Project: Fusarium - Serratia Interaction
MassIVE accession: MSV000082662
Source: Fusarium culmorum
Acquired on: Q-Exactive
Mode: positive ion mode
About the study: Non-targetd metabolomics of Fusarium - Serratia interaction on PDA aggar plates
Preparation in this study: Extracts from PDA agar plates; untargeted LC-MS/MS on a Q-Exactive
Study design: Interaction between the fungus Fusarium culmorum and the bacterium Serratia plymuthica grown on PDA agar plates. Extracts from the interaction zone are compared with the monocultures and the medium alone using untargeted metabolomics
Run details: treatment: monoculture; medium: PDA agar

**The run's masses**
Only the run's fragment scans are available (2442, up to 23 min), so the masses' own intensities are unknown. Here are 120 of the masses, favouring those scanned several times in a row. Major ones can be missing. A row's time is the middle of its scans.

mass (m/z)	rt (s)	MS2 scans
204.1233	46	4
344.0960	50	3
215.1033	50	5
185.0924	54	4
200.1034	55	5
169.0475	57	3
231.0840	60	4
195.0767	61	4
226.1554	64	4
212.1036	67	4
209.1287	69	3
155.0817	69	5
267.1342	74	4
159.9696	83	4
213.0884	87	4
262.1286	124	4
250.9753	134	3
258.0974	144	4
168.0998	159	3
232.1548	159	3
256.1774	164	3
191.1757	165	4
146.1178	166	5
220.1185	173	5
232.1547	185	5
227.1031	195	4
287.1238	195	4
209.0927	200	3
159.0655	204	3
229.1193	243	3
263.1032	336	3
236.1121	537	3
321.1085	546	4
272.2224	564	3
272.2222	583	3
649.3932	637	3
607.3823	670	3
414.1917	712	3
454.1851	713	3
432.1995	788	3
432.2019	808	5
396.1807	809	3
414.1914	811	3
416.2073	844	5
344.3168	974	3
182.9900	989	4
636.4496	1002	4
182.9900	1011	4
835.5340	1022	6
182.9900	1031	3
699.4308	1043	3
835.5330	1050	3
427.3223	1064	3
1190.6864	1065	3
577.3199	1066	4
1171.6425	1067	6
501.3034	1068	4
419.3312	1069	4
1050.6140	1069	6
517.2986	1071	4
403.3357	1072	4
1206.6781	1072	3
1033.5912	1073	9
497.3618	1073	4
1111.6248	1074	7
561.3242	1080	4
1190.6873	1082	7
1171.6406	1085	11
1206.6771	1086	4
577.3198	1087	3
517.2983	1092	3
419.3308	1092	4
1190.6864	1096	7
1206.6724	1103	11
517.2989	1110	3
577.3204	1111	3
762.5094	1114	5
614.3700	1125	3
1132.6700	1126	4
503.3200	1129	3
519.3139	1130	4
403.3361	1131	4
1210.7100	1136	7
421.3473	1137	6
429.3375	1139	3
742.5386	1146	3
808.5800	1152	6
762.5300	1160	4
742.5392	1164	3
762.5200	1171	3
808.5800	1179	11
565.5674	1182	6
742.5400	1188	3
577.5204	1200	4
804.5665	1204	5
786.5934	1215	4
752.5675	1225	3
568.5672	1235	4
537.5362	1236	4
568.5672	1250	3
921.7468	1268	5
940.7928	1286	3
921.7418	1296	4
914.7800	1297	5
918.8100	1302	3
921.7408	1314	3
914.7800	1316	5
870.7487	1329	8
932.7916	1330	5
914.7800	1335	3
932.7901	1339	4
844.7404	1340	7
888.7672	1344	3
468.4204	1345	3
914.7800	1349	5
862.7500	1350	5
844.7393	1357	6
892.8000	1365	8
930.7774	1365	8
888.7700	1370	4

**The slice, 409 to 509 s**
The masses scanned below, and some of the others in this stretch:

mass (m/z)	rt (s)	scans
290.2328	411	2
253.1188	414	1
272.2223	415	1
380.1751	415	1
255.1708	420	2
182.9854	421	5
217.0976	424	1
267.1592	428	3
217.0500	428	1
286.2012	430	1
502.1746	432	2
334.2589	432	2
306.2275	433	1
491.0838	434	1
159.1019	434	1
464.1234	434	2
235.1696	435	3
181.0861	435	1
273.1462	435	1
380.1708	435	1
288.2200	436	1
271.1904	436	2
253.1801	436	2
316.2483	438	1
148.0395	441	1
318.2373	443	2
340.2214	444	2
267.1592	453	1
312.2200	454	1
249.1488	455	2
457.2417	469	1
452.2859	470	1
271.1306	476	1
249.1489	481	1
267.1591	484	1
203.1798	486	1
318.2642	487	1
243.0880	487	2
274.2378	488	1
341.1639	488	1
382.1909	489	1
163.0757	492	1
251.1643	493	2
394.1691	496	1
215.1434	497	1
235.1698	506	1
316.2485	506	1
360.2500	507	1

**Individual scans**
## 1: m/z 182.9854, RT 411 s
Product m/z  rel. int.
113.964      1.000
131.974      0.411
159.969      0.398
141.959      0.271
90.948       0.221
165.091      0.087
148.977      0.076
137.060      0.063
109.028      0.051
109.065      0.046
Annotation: Likely inorganic or metal-containing ion. (p = 0.80)

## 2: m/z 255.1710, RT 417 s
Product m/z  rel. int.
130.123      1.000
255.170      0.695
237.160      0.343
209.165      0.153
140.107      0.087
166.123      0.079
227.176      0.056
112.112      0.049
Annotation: Ion C13H23N2O3+, likely [M+H]+ of C13H22N2O3; structure open. (p = 0.77). Class: Carboxylic acids and derivatives.
Annotated peaks: 255.170 = C13H23N2O3+ precursor; 237.160 = C13H21N2O2+; 227.176 = C12H23N2O2+; 209.165 = C12H21N2O+; 166.123 = C10H16NO+; 140.107 = C8H14NO+; 130.123 = C7H16NO+; 112.112 = C7H14N+

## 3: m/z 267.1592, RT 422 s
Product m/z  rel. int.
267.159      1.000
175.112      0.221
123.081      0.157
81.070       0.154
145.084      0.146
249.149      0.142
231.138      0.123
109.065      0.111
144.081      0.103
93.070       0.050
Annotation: Ion formula C15H23O4+; adduct and structure open. (p = 1.00).
Annotated peaks: 267.159 = C15H23O4+ precursor; 249.149 = C15H21O3+; 231.138 = C15H19O2+; 175.112 = C12H15O+; 123.081 = C8H11O+; 109.065 = C7H9O+; 93.070 = C7H9+; 81.070 = C6H9+

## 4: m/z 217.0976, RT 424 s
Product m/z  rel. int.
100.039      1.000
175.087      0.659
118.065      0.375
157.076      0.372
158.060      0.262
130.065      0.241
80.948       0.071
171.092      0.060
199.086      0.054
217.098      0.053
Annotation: [M+H]+ of C12H12N2O2, probably N-Acetyl-beta-oxotryptamine, CC(=O)NCC(=O)c1c[nH]c2ccccc12. (p = 0.70). Class: Indoles and derivatives.
Possible structures for C12H12N2O2 [M+H]+ (probability): N-Acetyl-beta-oxotryptamine, CC(=O)NCC(=O)c1c[nH]c2ccccc12 0.70; N-[(1S)-1-(1H-indol-3-yl)-2-oxoethyl]acetamide, CC(=O)NC(C=O)c1c[nH]c2ccccc12 0.04; none of these 0.26
Annotated peaks: 217.098 = C12H13N2O2+ precursor; 199.086 = C12H11N2O+; 175.087 = C10H11N2O+; 171.092 = C11H11N2+; 158.060 = C10H8NO+ (*CC(=O)c1c[nH]c2ccccc12); 157.076 = C10H9N2+; 130.065 = C9H8N+ indolylmethyl (quinolinium); 118.065 = C8H8N+ (*c1c[nH]c2ccccc12); 100.039 = C4H6NO2+ (*C(=O)CNC(C)=O)

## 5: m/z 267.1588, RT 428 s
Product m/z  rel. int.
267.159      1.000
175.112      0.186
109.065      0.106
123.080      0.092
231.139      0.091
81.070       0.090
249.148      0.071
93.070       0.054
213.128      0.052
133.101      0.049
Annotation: Ion formula C15H23O4+; adduct and structure open. (p = 1.00).
Annotated peaks: 267.159 = C15H23O4+ precursor; 249.148 = C15H21O3+; 231.139 = C15H19O2+; 213.128 = C15H17O+; 175.112 = C12H15O+; 133.101 = C10H13+; 123.080 = C8H11O+; 109.065 = C7H9O+; 93.070 = C7H9+; 81.070 = C6H9+

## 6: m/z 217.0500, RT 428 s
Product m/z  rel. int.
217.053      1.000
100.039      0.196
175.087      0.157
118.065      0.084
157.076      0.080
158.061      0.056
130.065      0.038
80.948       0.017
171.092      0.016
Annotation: Fragments with one fitting formula: 100.039 C4H6NO2+. No confident formula. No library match.

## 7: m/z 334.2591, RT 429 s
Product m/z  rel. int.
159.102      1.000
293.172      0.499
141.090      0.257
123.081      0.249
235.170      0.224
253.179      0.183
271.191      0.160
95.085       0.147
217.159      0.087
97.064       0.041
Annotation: Ion formula C17H36NO5+; adduct and structure open. (p = 0.96).
Annotated peaks: 271.191 = C15H27O4+; 253.179 = C15H25O3+; 235.170 = C15H23O2+; 217.159 = C15H21O+; 159.102 = C8H15O3+; 141.090 = C8H13O2+; 123.081 = C8H11O+; 95.085 = C7H11+

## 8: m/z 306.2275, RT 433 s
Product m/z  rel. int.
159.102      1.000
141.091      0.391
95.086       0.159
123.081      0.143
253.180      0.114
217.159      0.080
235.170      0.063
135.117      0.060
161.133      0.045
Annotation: Best ion formula, uncertain: C15H32NO5+. This ion alone may not settle the call. (p = 0.60).
Annotated peaks: 253.180 = C15H25O3+; 235.170 = C15H23O2+; 217.159 = C15H21O+; 161.133 = C12H17+; 159.102 = C8H15O3+; 141.091 = C8H13O2+; 135.117 = C10H15+; 123.081 = C8H11O+; 95.086 = C7H11+

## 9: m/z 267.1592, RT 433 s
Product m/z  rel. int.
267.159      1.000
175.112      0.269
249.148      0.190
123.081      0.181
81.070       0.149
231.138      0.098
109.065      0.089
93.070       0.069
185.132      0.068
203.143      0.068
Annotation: Ion C15H23O4+, likely [M+H]+ of C15H22O4; structure open. (p = 0.77).
Annotated peaks: 267.159 = C15H23O4+ precursor; 249.148 = C15H21O3+; 231.138 = C15H19O2+; 203.143 = C14H19O+; 185.132 = C14H17+; 175.112 = C12H15O+; 123.081 = C8H11O+; 109.065 = C7H9O+; 93.070 = C7H9+; 81.070 = C6H9+

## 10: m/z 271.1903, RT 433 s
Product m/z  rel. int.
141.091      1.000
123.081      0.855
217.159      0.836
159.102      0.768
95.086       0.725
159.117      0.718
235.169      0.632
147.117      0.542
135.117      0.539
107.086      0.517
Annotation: Ion formula C15H27O4+; adduct and structure open. (p = 1.00).
Annotated peaks: 235.169 = C15H23O2+; 217.159 = C15H21O+; 159.117 = C12H15+; 159.102 = C8H15O3+; 147.117 = C11H15+; 141.091 = C8H13O2+; 135.117 = C10H15+; 123.081 = C8H11O+; 107.086 = C8H11+; 95.086 = C7H11+

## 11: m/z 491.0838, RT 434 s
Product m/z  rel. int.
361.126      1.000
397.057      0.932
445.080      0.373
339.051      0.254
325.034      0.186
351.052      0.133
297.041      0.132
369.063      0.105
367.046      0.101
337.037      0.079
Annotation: Losses from the precursor: CH2O2 to 445.080. No confident formula. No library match.

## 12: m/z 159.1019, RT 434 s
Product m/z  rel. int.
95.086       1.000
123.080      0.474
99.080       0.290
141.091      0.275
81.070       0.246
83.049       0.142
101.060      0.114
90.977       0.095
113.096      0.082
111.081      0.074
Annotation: Ion formula C8H15O3+; adduct and structure open. (p = 1.00).
Annotated peaks: 141.091 = C8H13O2+; 123.080 = C8H11O+; 113.096 = C7H13O+; 111.081 = C7H11O+; 101.060 = C5H9O2+; 99.080 = C6H11O+; 95.086 = C7H11+; 83.049 = C5H7O+; 81.070 = C6H9+

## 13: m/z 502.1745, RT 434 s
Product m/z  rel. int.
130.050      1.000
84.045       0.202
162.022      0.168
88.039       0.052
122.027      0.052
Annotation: Ion C22H32NO10S+, likely [M+H]+ of C22H31NO10S; structure open. (p = 0.82). Class: Carboxylic acids and derivatives.
Possible structures for C22H31NO10S [M+H]+ (probability): CC(=O)NC(CSC1C(C)C(=O)C(O)C2(CO)C1OC1C(OC(C)=O)CC2(C)C12CO2)C(=O)O (in silico) 0.13; CC(=O)NC(CSC1C(C)C(=O)C(OC(C)=O)C2(CO)C1OC1C(O)CC2(C)C12CO2)C(=O)O (in silico) 0.04; none of these 0.83
Annotated peaks: 162.022 = C5H8NO3S+; 130.050 = C5H8NO3+; 122.027 = C3H8NO2S+; 88.039 = C3H6NO2+; 84.045 = C4H6NO+

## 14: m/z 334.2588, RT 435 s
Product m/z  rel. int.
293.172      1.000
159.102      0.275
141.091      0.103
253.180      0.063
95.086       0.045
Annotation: Ion formula C17H36NO5+; adduct and structure open. Much of the strong signal is not assigned to this ion.

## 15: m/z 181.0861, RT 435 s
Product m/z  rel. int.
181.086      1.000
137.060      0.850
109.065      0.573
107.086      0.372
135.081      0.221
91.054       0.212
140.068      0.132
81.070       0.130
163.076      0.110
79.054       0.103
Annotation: Ion formula C10H13O3+; adduct and structure open. (p = 1.00).
Annotated peaks: 181.086 = C10H13O3+ precursor; 163.076 = C10H11O2+; 137.060 = C8H9O2+; 135.081 = C9H11O+; 109.065 = C7H9O+; 107.086 = C8H11+; 91.054 = C7H7+; 81.070 = C6H9+; 79.054 = C6H7+

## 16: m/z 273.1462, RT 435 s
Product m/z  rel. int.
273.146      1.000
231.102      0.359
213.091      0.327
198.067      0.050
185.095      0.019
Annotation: Ion formula C15H22NaO3+; adduct and structure open. This ion alone may not settle the call.

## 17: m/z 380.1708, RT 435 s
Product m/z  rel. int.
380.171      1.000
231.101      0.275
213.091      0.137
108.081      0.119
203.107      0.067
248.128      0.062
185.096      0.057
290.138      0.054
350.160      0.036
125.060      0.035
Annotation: Ion formula C19H26NO7+; adduct and structure open. (p = 0.99).
Annotated peaks: 380.171 = C19H26NO7+ precursor; 350.160 = C18H24NO6+; 290.138 = C16H20NO4+; 248.128 = C14H18NO3+; 231.101 = C14H15O3+; 213.091 = C14H13O2+; 203.107 = C13H15O2+; 185.096 = C13H13O+; 125.060 = C7H9O2+; 108.081 = C7H10N+

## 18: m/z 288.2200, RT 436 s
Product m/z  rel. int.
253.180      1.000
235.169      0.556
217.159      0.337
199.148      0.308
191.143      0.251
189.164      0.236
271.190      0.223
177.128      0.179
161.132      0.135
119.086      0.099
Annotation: No confident formula. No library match.

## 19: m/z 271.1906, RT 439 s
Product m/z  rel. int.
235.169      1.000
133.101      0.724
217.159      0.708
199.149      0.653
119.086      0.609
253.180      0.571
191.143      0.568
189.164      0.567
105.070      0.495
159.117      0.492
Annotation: Ion formula C15H27O4+; adduct and structure open. (p = 1.00).
Annotated peaks: 253.180 = C15H25O3+; 235.169 = C15H23O2+; 217.159 = C15H21O+; 199.149 = C15H19+; 191.143 = C13H19O+; 189.164 = C14H21+; 159.117 = C12H15+; 133.101 = C10H13+; 119.086 = C9H11+; 105.070 = C8H9+

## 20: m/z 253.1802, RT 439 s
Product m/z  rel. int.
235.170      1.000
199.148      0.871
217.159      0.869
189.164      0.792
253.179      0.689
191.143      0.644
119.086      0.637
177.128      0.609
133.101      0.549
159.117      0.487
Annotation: Ion formula C15H25O3+; adduct and structure open. (p = 1.00).
Annotated peaks: 253.179 = C15H25O3+ precursor; 235.170 = C15H23O2+; 217.159 = C15H21O+; 199.148 = C15H19+; 191.143 = C13H19O+; 189.164 = C14H21+; 177.128 = C12H17O+; 159.117 = C12H15+; 133.101 = C10H13+; 119.086 = C9H11+

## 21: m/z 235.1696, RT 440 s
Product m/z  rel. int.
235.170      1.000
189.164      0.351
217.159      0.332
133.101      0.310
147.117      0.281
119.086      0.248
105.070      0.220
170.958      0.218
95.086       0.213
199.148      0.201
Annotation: Ion formula C15H23O2+; adduct and structure open. (p = 1.00). Class: Prenol lipids.
Annotated peaks: 235.170 = C15H23O2+ precursor; 217.159 = C15H21O+; 199.148 = C15H19+; 189.164 = C14H21+; 147.117 = C11H15+; 133.101 = C10H13+; 119.086 = C9H11+; 105.070 = C8H9+; 95.086 = C7H11+

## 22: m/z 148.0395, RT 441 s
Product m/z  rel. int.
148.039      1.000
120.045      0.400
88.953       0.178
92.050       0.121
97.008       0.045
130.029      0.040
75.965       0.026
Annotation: Ion C8H6NO2+, likely [M+H]+ of C8H5NO2; structure open. (p = 0.97).
Possible structures for C8H5NO2 [M+H]+ (probability): Isatin, O=C1C(O)=Nc2ccccc21 0.38; none of these 0.62
Annotated peaks: 148.039 = C8H6NO2+ precursor; 120.045 = C7H6NO+; 92.050 = C6H6N+

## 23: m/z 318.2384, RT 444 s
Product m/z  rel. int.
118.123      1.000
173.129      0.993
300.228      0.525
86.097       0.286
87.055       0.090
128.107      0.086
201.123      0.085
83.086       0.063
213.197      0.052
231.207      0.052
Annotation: Ion C15H32N3O4+, likely [M+H]+ of C15H31N3O4; structure open. (p = 0.87).
Annotated peaks: 300.228 = C15H30N3O3+; 231.207 = C12H27N2O2+; 213.197 = C12H25N2O+; 201.123 = C9H17N2O3+; 173.129 = C8H17N2O2+; 128.107 = C7H14NO+; 118.123 = C6H16NO+; 87.055 = C3H7N2O+; 86.097 = C5H12N+; 83.086 = C6H11+

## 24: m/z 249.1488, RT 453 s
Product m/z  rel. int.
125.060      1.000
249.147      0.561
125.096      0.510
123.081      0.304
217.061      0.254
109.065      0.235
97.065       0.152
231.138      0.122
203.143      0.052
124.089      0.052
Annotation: Ion formula C15H21O3+; adduct and structure open. (p = 1.00). Class: Organooxygen compounds.
Annotated peaks: 249.147 = C15H21O3+ precursor; 231.138 = C15H19O2+; 203.143 = C14H19O+; 125.096 = C8H13O+; 125.060 = C7H9O2+; 123.081 = C8H11O+; 109.065 = C7H9O+; 97.065 = C6H9O+

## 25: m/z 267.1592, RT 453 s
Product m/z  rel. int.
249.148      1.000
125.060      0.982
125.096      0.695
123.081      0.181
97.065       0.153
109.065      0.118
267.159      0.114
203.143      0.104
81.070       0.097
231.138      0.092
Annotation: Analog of 7-oxabicyclo[4.1.0]hept-3-ylmethyl7-oxabicyclo[4.1.0]heptane-3-carboxylate (O=C(OCC1CCC2OC2C1)C1CCC2OC2C1); mass difference +14.0157, +CH2. So [M+H]+ of C15H22O4. The scaffold is a hypothesis.
Annotated peaks: 267.159 = C15H23O4+ precursor; 249.148 = C15H21O3+; 231.138 = C15H19O2+; 203.143 = C14H19O+; 125.096 = C8H13O+; 125.060 = C7H9O2+; 123.081 = C8H11O+; 109.065 = C7H9O+; 97.065 = C6H9O+; 81.070 = C6H9+

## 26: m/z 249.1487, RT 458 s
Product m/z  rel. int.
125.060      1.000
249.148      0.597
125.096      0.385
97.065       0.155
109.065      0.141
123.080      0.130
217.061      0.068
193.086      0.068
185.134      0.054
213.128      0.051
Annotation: Ion formula C15H21O3+; adduct and structure open. (p = 1.00). Class: Organooxygen compounds.
Annotated peaks: 249.148 = C15H21O3+ precursor; 213.128 = C15H17O+; 193.086 = C11H13O3+; 185.134 = C14H17+; 125.096 = C8H13O+; 125.060 = C7H9O2+; 123.080 = C8H11O+; 109.065 = C7H9O+; 97.065 = C6H9O+

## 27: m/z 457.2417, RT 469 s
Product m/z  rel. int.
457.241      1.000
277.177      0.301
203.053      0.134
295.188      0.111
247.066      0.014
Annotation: Ion C21H38NaO9+, likely [M+Na]+ of C21H38O9; structure open. (p = 0.99).
Annotated peaks: 457.241 = C21H38NaO9+ precursor; 295.188 = C15H28NaO4+; 277.177 = C15H26NaO3+; 203.053 = C6H12NaO6+

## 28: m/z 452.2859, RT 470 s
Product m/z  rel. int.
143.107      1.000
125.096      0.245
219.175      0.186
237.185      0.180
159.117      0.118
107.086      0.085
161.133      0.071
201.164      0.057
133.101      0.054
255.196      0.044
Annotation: Elutes with scan 27, and the two masses fit one molecule, C21H38O9, as [M+Na]+ there and [M+NH4]+ here. That would make the ion C21H42NO9+.
Annotated peaks: 255.196 = C15H27O3+; 237.185 = C15H25O2+; 219.175 = C15H23O+; 201.164 = C15H21+; 161.133 = C12H17+; 159.117 = C12H15+; 143.107 = C8H15O2+; 133.101 = C10H13+; 125.096 = C8H13O+; 107.086 = C8H11+

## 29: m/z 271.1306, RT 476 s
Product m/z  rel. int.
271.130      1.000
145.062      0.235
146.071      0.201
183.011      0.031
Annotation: Ion formula C15H20NaO3+; adduct and structure open. (p = 0.97).
Annotated peaks: 271.130 = C15H20NaO3+ precursor; 145.062 = C8H10NaO+

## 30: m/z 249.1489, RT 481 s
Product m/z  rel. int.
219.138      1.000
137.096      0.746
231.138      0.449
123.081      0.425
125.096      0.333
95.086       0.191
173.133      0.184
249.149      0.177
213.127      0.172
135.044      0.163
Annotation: Ion formula C15H21O3+; adduct and structure open. (p = 1.00).
Annotated peaks: 249.149 = C15H21O3+ precursor; 231.138 = C15H19O2+; 219.138 = C14H19O2+; 213.127 = C15H17O+; 173.133 = C13H17+; 137.096 = C9H13O+; 135.044 = C8H7O2+; 125.096 = C8H13O+; 123.081 = C8H11O+; 95.086 = C7H11+

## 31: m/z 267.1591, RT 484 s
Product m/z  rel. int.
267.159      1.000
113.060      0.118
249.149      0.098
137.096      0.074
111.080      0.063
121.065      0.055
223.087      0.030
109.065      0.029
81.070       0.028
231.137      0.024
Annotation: Ion formula C15H23O4+; adduct and structure open. (p = 0.99).
Annotated peaks: 267.159 = C15H23O4+ precursor; 249.149 = C15H21O3+; 231.137 = C15H19O2+; 137.096 = C9H13O+; 121.065 = C8H9O+; 113.060 = C6H9O2+; 111.080 = C7H11O+; 109.065 = C7H9O+; 81.070 = C6H9+

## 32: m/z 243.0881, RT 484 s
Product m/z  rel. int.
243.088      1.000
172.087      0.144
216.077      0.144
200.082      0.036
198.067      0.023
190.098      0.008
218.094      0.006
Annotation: Level 2: lumichrome | C12H10N4O2 | [M+H]+ | n1c2cc(C)c(C)cc2nc2c(O)nc(O)nc12. (Organoheterocyclic compounds / Pteridines and derivatives).
Annotated peaks: 243.088 = C12H11N4O2+ precursor; 216.077 = C11H10N3O2+; 200.082 = C11H10N3O+; 198.067 = C11H8N3O+; 172.087 = C10H10N3+

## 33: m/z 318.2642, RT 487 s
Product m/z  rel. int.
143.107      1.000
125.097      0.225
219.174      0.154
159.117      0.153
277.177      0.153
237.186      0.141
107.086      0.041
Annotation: Best ion formula, uncertain: C17H36NO4+. (p = 0.70).
Annotated peaks: 237.186 = C15H25O2+; 219.174 = C15H23O+; 159.117 = C12H15+; 143.107 = C8H15O2+; 125.097 = C8H13O+; 107.086 = C8H11+

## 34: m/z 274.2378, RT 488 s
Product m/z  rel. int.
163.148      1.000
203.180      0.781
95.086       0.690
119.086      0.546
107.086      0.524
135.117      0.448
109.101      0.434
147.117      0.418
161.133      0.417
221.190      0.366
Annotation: Ion C15H32NO3+, likely [M+NH4]+ of C15H28O3; structure open. (p = 0.78).
Annotated peaks: 221.190 = C15H25O+; 203.180 = C15H23+; 163.148 = C12H19+; 161.133 = C12H17+; 147.117 = C11H15+; 135.117 = C10H15+; 119.086 = C9H11+; 109.101 = C8H13+; 107.086 = C8H11+; 95.086 = C7H11+

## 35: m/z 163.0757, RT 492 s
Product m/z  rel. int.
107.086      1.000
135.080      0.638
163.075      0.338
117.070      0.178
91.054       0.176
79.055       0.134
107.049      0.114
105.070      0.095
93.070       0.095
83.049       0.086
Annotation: Ion formula C10H11O2+; adduct and structure open. (p = 1.00).
Annotated peaks: 163.075 = C10H11O2+ precursor; 135.080 = C9H11O+; 117.070 = C9H9+; 107.086 = C8H11+; 107.049 = C7H7O+; 105.070 = C8H9+; 93.070 = C7H9+; 91.054 = C7H7+; 83.049 = C5H7O+; 79.055 = C6H7+

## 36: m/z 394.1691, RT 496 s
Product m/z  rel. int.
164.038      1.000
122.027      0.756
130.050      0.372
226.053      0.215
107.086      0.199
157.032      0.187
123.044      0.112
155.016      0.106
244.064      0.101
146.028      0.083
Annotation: Ion C20H28NO5S+, likely [M+H]+ of C20H27NO5S; structure open. (p = 0.92). Class: Carboxylic acids and derivatives.
Annotated peaks: 244.064 = C10H14NO4S+; 226.053 = C10H12NO3S+; 164.038 = C5H10NO3S+; 157.032 = C7H9O2S+; 155.016 = C7H7O2S+; 146.028 = C5H8NO2S+; 130.050 = C5H8NO3+; 123.044 = C7H7O2+; 122.027 = C3H8NO2S+; 107.086 = C8H11+

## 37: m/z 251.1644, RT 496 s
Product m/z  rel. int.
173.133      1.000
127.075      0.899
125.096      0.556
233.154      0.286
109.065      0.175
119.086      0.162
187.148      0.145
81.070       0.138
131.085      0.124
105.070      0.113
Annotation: Ion C15H23O3+, likely [M+H]+ of C15H22O3; structure open. (p = 0.82).
Annotated peaks: 233.154 = C15H21O2+; 187.148 = C14H19+; 173.133 = C13H17+; 131.085 = C10H11+; 127.075 = C7H11O2+; 125.096 = C8H13O+; 119.086 = C9H11+; 109.065 = C7H9O+; 105.070 = C8H9+; 81.070 = C6H9+

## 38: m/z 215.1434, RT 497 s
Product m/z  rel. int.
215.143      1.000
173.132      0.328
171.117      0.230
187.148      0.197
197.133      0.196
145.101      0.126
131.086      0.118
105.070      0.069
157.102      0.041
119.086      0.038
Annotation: Ion formula C15H19O+; adduct and structure open. (p = 1.00).
Annotated peaks: 215.143 = C15H19O+ precursor; 197.133 = C15H17+; 187.148 = C14H19+; 173.132 = C13H17+; 171.117 = C13H15+; 157.102 = C12H13+; 145.101 = C11H13+; 131.086 = C10H11+; 119.086 = C9H11+; 105.070 = C8H9+

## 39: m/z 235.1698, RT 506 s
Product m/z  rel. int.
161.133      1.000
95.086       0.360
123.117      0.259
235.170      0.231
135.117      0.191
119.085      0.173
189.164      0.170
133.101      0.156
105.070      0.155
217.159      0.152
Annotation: Ion formula C15H23O2+; adduct and structure open. (p = 1.00). Class: Prenol lipids.
Annotated peaks: 235.170 = C15H23O2+ precursor; 217.159 = C15H21O+; 189.164 = C14H21+; 161.133 = C12H17+; 135.117 = C10H15+; 133.101 = C10H13+; 123.117 = C9H15+; 119.085 = C9H11+; 105.070 = C8H9+; 95.086 = C7H11+

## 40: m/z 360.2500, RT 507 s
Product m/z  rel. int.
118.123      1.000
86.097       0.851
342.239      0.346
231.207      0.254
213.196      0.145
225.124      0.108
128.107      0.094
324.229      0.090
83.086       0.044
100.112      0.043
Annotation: Ion C17H34N3O5+, likely [M+H]+ of C17H33N3O5; structure open. (p = 0.99). Class: Polypeptides.
Annotated peaks: 342.239 = C17H32N3O4+; 324.229 = C17H30N3O3+; 231.207 = C12H27N2O2+; 213.196 = C12H25N2O+; 128.107 = C7H14NO+; 118.123 = C6H16NO+; 100.112 = C6H14N+; 86.097 = C5H12N+; 83.086 = C6H11+

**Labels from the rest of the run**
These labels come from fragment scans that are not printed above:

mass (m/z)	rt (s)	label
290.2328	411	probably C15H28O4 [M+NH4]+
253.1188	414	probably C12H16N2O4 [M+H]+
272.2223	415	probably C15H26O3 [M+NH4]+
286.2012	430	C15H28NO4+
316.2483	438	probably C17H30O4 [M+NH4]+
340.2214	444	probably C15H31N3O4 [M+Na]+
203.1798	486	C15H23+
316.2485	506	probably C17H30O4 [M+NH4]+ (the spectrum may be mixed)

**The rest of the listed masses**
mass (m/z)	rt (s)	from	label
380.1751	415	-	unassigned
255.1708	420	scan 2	probably C13H22N2O3 [M+H]+
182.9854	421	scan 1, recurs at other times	probably an inorganic or metal-containing ion (perhaps background, or a peak's tail)
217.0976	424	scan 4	likely N-Acetyl-beta-oxotryptamine, C12H12N2O2 [M+H]+
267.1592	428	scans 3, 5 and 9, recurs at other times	probably C15H22O4 [M+H]+ (perhaps background, or a peak's tail)
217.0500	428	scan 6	unassigned
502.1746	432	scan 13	probably C22H31NO10S [M+H]+
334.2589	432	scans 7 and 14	C17H36NO5+
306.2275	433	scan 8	tentatively C15H32NO5+
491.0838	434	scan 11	unassigned
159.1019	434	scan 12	C8H15O3+
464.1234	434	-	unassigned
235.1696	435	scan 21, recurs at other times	C15H23O2+ (perhaps background, or a peak's tail)
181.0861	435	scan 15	C10H13O3+
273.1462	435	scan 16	probably C15H22NaO3+
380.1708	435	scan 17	C19H26NO7+
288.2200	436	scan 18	unassigned
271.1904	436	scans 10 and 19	C15H27O4+
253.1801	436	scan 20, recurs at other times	C15H25O3+ (perhaps background, or a peak's tail)
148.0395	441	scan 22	probably C8H5NO2 [M+H]+
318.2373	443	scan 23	probably C15H31N3O4 [M+H]+
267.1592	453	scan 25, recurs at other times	probably C15H22O4 [M+H]+ (perhaps background, or a peak's tail)
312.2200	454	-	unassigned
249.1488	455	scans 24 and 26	C15H21O3+
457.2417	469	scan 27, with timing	probably [M+Na]+ of the molecule that gives 452.2859 (C21H38O9)
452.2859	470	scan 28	probably C21H38O9 [M+NH4]+
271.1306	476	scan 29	C15H20NaO3+
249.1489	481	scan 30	C15H21O3+
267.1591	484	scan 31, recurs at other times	C15H23O4+ (perhaps background, or a peak's tail)
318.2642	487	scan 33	tentatively C17H36NO4+
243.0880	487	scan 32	putatively lumichrome, C12H10N4O2 [M+H]+
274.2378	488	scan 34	probably C15H28O3 [M+NH4]+
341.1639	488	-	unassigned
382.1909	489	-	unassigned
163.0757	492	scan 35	C10H11O2+
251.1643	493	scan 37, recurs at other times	probably C15H22O3 [M+H]+ (perhaps background, or a peak's tail)
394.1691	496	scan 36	probably C20H27NO5S [M+H]+
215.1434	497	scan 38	C15H19O+
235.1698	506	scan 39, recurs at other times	C15H23O2+ (perhaps background, or a peak's tail)
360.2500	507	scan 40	probably C17H33N3O5 [M+H]+

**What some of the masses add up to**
- At 470 s, 2 masses probably come from one molecule, C21H38O9: 452.2859 [M+NH4]+ and 457.2417 [M+Na]+.